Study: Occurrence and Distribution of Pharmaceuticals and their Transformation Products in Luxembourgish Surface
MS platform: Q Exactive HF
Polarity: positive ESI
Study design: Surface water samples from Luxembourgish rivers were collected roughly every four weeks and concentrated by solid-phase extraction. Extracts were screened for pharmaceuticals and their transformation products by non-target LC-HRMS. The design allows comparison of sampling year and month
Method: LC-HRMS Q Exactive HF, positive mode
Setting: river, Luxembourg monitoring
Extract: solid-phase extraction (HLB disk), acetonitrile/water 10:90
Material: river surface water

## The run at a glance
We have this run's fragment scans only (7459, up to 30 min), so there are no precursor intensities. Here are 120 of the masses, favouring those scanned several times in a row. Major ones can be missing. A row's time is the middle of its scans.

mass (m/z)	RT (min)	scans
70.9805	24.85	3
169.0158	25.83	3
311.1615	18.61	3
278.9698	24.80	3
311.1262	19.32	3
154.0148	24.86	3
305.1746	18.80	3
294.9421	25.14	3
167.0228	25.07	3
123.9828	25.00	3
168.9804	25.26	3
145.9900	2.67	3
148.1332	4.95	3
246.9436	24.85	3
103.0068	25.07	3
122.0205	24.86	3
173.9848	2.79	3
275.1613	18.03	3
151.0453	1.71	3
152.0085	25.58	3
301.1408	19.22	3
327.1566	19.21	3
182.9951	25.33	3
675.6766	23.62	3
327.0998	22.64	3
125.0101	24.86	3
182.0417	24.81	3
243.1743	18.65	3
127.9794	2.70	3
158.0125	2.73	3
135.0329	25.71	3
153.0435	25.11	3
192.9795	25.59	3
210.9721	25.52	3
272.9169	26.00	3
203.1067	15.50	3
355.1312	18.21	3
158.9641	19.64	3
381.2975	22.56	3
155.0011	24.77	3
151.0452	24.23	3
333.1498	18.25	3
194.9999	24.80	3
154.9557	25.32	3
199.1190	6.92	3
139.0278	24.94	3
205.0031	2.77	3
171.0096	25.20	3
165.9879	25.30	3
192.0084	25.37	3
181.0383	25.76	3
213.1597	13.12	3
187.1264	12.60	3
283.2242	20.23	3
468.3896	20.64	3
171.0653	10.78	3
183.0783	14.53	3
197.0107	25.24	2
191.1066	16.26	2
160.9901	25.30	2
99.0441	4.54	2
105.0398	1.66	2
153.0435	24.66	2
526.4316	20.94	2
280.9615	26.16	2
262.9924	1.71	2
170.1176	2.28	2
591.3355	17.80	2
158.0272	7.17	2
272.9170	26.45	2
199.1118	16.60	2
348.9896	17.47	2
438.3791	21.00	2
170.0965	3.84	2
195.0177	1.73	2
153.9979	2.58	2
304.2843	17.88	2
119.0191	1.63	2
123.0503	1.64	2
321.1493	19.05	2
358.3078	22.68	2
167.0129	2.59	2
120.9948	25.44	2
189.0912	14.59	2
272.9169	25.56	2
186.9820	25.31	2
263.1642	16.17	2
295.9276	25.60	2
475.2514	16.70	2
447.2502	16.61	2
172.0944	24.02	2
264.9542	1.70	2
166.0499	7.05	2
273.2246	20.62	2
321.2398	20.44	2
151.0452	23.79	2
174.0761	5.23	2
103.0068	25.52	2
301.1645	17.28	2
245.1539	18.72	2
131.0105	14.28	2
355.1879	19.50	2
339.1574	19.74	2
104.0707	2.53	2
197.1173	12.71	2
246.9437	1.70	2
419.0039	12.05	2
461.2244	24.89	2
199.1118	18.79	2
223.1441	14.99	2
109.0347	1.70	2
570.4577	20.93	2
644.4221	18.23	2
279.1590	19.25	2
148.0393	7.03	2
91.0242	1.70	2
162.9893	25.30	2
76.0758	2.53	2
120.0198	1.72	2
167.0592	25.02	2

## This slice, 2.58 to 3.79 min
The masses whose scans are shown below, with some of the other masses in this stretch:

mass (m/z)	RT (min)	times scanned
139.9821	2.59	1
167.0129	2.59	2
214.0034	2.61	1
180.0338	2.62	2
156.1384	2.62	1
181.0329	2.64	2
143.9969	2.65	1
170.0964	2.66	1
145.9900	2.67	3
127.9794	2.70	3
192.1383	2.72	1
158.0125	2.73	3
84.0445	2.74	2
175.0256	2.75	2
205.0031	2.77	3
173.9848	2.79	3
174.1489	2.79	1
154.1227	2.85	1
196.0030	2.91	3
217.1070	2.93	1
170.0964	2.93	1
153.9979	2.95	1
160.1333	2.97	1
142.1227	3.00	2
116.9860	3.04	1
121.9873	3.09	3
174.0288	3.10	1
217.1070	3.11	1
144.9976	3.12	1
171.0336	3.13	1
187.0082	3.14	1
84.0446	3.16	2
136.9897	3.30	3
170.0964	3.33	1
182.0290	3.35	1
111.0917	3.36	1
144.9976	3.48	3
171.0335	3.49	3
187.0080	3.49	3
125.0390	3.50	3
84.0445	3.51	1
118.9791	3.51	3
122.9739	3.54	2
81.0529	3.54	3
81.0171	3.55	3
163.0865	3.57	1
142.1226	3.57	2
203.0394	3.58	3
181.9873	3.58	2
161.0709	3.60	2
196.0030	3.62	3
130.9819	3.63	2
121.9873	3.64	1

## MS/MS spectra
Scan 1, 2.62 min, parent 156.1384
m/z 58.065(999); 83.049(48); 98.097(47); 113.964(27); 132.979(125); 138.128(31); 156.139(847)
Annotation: Composition C9H18NO+; not identified further. Class: Piperidines.
Assigned peaks: 58.065 C3H8N+ loss of C6H10O; 83.049 C5H7O+ loss of C4H11N; 98.097 C6H12N+ loss of C3H6O; 156.139 C9H18NO+ (precursor)

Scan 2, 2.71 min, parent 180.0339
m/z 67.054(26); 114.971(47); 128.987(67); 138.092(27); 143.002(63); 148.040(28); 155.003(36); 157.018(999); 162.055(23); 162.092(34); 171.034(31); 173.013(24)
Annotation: Likely inorganic or metal-containing ion. A better scan would help confirm this.

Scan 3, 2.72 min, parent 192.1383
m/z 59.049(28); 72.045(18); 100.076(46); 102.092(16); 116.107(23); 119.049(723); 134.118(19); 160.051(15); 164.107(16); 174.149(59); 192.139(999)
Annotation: Composition C12H18NO+; not identified further. Class: Benzene and substituted derivatives.
Assigned peaks: 100.076 C5H10NO+ loss of C7H8; 119.049 C8H7O+ loss of C4H11N; 192.139 C12H18NO+ (precursor)

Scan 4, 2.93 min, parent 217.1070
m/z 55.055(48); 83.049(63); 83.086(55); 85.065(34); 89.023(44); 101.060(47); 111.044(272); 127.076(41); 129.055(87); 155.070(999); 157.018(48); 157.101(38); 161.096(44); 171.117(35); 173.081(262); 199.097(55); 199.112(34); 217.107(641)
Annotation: Composition C10H17O5+; not identified further.
Assigned peaks: 55.055 C4H7+; 83.049 C5H7O+; 83.086 C6H11+; 89.023 C3H5O3+; 101.060 C5H9O2+; 111.044 C6H7O2+; 127.076 C7H11O2+ loss of C3H6O3; 129.055 C6H9O3+ loss of C4H8O2; 155.070 C8H11O3+ loss of C2H6O2; 173.081 C8H13O4+ loss of C2H4O; 199.097 C10H15O4+ loss of H2O; 217.107 C10H17O5+ (precursor)

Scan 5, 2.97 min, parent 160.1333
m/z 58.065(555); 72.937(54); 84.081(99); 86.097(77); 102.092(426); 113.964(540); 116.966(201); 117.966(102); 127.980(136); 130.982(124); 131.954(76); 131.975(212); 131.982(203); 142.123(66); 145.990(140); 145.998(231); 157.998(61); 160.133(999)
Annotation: Composition C8H18NO2+; not identified further.

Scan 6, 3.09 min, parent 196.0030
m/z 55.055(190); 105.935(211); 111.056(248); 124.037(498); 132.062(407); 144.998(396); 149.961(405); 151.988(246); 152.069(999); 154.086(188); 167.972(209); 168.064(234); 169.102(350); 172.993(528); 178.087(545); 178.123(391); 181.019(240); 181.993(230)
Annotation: Reads as iron adduct ion (FeC4H12O5+). A better scan would help confirm this.

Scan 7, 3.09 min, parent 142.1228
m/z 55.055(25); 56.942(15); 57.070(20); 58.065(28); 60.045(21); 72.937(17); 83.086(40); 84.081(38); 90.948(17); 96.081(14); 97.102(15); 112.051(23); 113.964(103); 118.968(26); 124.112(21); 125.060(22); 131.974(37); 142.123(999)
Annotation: Best ion formula, uncertain: C8H16NO+.

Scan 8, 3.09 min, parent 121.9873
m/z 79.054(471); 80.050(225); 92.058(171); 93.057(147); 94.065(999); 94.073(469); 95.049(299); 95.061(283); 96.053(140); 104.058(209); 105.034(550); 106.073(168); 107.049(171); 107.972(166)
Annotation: Unassigned.

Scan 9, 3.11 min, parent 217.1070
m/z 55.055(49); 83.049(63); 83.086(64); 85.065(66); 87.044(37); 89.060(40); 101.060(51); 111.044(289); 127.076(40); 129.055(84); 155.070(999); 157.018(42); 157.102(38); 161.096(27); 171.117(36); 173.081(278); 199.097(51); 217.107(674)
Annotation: Tentatively Lactone G (AA-DEG), O=C1CCCCC(=O)OCCOCCO1 or a related isomer (C10H16O5, [M+H]+).
Assigned peaks: 55.055 C4H7+; 83.049 C5H7O+; 83.086 C6H11+; 85.065 C5H9O+; 101.060 C5H9O2+; 111.044 C6H7O2+; 127.076 C7H11O2+ loss of C3H6O3; 129.055 C6H9O3+ loss of C4H8O2; 155.070 C8H11O3+ loss of C2H6O2; 173.081 C8H13O4+ loss of C2H4O; 199.097 C10H15O4+ loss of H2O; 217.107 C10H17O5+ (precursor)
Structure candidates for C10H16O5 [M+H]+, most likely first: Lactone G (AA-DEG), O=C1CCCCC(=O)OCCOCCO1, p=0.46; none of these, p=0.54

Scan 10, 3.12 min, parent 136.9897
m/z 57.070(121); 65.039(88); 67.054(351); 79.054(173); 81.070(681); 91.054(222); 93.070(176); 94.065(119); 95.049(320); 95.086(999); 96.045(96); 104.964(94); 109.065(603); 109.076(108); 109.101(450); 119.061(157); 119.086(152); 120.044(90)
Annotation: No confident match or formula.

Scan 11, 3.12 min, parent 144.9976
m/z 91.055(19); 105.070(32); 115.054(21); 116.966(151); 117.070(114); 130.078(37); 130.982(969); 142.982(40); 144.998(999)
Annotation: Likely inorganic or metal-containing ion.

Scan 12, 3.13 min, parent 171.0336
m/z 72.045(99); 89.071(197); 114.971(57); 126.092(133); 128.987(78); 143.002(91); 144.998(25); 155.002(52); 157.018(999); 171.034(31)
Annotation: Reads as calcium adduct ion (CaC7H10NNa+).

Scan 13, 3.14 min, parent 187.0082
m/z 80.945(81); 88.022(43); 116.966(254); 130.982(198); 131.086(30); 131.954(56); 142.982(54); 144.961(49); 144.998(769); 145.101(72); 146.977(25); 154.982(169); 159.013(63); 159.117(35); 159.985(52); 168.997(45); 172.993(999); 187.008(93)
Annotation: Losses from the precursor: CH4O to 154.982, C2H2O to 144.998.

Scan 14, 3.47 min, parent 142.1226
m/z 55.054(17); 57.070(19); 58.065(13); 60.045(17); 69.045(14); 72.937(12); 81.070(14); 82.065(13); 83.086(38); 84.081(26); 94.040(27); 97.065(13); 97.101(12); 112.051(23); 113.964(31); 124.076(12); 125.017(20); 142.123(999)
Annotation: Best ion formula, uncertain: C8H16NO+.
Assigned peaks: 55.054 C4H7+ loss of C4H9NO; 57.070 C4H9+ loss of C4H7NO; 58.065 C3H8N+ loss of C5H8O; 60.045 C2H6NO+ loss of C6H10; 81.070 C6H9+ loss of C2H7NO; 82.065 C5H8N+ loss of C3H8O; 83.086 C6H11+ loss of C2H5NO; 84.081 C5H10N+ loss of C3H6O; 97.065 C6H9O+ loss of C2H7N; 97.101 C7H13+ loss of CH3NO; 142.123 C8H16NO+ (precursor)

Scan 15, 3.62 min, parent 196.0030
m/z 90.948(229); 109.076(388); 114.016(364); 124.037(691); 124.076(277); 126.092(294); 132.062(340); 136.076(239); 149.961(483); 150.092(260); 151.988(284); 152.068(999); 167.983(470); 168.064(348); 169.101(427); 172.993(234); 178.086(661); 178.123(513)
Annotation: Reads as iron adduct ion (FeC4H12O5+). A better scan would help confirm this.

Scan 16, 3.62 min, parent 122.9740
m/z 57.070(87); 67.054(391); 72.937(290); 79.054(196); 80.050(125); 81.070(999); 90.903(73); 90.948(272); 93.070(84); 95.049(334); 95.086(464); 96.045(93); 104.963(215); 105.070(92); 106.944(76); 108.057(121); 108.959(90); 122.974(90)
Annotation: Losses from the precursor: H2O to 104.963, CH4O to 90.948.

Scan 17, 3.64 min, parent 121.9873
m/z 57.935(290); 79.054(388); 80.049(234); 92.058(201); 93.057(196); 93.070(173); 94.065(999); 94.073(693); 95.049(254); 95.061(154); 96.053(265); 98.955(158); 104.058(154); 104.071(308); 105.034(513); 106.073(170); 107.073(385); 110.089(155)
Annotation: Unassigned.

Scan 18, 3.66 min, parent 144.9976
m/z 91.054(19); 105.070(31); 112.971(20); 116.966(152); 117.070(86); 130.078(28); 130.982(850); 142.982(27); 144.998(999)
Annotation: Likely inorganic or metal-containing ion.

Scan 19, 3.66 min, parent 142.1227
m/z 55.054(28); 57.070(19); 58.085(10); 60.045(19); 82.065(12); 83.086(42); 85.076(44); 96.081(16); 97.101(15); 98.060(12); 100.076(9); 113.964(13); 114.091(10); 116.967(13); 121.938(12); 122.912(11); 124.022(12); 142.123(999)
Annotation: Composition C8H16NO+; not identified further.
Assigned peaks: 55.054 C4H7+ loss of C4H9NO; 57.070 C4H9+ loss of C4H7NO; 60.045 C2H6NO+ loss of C6H10; 82.065 C5H8N+ loss of C3H8O; 83.086 C6H11+ loss of C2H5NO; 96.081 C6H10N+ loss of C2H6O; 97.101 C7H13+ loss of CH3NO; 98.060 C5H8NO+ loss of C3H8; 100.076 C5H10NO+ loss of C3H6; 114.091 C6H12NO+ loss of C2H4; 142.123 C8H16NO+ (precursor)
Structure candidates for C8H15NO [M+H]+, most likely first: N-Cyclohexylacetamide, CC(=O)NC1CCCCC1, p=0.13; 6-propylpiperidin-2-one, CCCC1CCCC(=O)N1, p=0.04; none of these, p=0.83

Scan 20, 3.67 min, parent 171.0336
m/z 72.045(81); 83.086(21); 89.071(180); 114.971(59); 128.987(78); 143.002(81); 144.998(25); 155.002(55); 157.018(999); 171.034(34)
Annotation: Reads as calcium adduct ion (CaC7H10NNa+).

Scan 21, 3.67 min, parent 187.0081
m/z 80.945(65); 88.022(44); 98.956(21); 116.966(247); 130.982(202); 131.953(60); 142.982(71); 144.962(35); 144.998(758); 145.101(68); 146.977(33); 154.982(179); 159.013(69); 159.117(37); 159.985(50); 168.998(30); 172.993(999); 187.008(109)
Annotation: Losses from the precursor: CH4O to 154.982, C2H2O to 144.998.

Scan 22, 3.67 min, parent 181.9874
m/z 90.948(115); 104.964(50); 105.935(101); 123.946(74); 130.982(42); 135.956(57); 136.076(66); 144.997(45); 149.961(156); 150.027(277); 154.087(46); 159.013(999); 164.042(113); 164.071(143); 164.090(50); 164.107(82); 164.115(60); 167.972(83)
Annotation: Reads as iron adduct ion (FeC3H10O5+). A better scan would help confirm this.

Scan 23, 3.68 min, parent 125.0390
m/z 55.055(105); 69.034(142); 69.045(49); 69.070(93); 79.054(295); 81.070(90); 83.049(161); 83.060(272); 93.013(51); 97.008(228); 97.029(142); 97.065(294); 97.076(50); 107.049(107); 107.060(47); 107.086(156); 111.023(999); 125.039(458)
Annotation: Losses from the precursor: C2H4 to 97.008.

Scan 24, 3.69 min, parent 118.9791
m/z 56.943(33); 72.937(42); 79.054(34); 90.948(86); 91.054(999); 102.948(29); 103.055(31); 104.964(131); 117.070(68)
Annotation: Unknown.

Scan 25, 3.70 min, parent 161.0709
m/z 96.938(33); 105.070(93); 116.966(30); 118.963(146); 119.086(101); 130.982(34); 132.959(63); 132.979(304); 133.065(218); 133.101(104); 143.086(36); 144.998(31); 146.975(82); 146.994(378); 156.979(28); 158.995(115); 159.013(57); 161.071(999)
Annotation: Best ion formula, uncertain: C9H9N2O+. A better scan would help confirm this.

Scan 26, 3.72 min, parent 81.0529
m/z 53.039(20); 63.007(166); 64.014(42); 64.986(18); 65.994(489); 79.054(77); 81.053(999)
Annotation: Best ion formula, uncertain: C5H6N+. The selected precursor is its M+1 isotope peak.

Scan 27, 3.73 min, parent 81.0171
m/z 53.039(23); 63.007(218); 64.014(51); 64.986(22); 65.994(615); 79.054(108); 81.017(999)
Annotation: Losses from the precursor: H2O to 63.007.

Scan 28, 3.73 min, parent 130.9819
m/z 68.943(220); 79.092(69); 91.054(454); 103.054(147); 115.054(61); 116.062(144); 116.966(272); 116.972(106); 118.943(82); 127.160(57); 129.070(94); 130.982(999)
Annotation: Not annotated.

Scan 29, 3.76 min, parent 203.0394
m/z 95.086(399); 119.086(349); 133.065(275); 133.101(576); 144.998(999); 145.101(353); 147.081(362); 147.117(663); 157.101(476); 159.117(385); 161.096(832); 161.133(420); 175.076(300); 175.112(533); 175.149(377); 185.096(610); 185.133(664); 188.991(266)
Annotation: Fragments with one fitting formula: 95.086 C7H11+.

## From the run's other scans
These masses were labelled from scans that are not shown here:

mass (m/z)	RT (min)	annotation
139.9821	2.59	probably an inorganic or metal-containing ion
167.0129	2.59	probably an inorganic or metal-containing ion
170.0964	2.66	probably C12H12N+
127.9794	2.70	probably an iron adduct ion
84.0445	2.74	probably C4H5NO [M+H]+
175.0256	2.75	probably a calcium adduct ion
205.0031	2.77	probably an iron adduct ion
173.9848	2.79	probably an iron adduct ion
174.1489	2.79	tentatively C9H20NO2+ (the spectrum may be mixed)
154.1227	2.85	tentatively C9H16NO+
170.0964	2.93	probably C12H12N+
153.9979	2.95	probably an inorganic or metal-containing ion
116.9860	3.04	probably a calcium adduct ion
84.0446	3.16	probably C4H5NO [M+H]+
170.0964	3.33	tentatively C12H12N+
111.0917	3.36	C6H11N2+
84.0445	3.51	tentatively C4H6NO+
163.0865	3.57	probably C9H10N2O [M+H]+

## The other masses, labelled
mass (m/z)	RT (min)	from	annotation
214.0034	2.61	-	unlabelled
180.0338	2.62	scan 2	probably an inorganic or metal-containing ion
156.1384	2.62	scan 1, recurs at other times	C9H18NO+ (perhaps background, or a peak's tail)
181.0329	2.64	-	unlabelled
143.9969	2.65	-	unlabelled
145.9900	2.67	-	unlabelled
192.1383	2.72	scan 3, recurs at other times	C12H18NO+ (perhaps background, or a peak's tail)
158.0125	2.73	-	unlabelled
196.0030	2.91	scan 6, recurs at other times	probably an iron adduct ion (perhaps background, or a peak's tail)
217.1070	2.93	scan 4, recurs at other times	C10H17O5+ (perhaps background, or a peak's tail)
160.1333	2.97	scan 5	probably C8H18NO2+
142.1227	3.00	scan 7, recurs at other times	tentatively C8H16NO+ (perhaps background, or a peak's tail)
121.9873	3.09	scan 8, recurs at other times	unlabelled (perhaps background, or a peak's tail)
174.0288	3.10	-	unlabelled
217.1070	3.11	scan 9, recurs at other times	tentatively Lactone G (AA-DEG) or an isomer, C10H16O5 [M+H]+, usually a lab contaminant (perhaps background, or a peak's tail)
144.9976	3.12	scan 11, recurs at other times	probably an inorganic or metal-containing ion (perhaps background, or a peak's tail)
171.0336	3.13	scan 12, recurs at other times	probably a calcium adduct ion (perhaps background, or a peak's tail)
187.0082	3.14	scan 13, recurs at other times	unlabelled (perhaps background, or a peak's tail)
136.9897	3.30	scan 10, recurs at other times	unlabelled (perhaps background, or a peak's tail)
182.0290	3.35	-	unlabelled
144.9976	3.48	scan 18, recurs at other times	probably an inorganic or metal-containing ion (perhaps background, or a peak's tail)
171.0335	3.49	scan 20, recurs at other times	probably a calcium adduct ion (perhaps background, or a peak's tail)
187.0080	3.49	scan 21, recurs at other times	unlabelled (perhaps background, or a peak's tail)
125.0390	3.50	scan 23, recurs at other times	unlabelled (perhaps background, or a peak's tail)
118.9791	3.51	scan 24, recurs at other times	unlabelled (perhaps background, or a peak's tail)
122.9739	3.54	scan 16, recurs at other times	unlabelled (perhaps background, or a peak's tail)
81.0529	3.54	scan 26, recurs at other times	perhaps an isotope peak of C5H6N+ (perhaps background, or a peak's tail)
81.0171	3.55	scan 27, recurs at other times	unlabelled (perhaps background, or a peak's tail)
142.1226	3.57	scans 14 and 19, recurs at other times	tentatively C8H16NO+ (perhaps background, or a peak's tail)
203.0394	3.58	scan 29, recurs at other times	unlabelled (perhaps background, or a peak's tail)
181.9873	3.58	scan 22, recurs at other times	probably an iron adduct ion (perhaps background, or a peak's tail)
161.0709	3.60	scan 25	tentatively C9H9N2O+
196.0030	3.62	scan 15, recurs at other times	probably an iron adduct ion (perhaps background, or a peak's tail)
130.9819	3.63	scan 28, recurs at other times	unlabelled (perhaps background, or a peak's tail)
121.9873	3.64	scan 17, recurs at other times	unlabelled (perhaps background, or a peak's tail)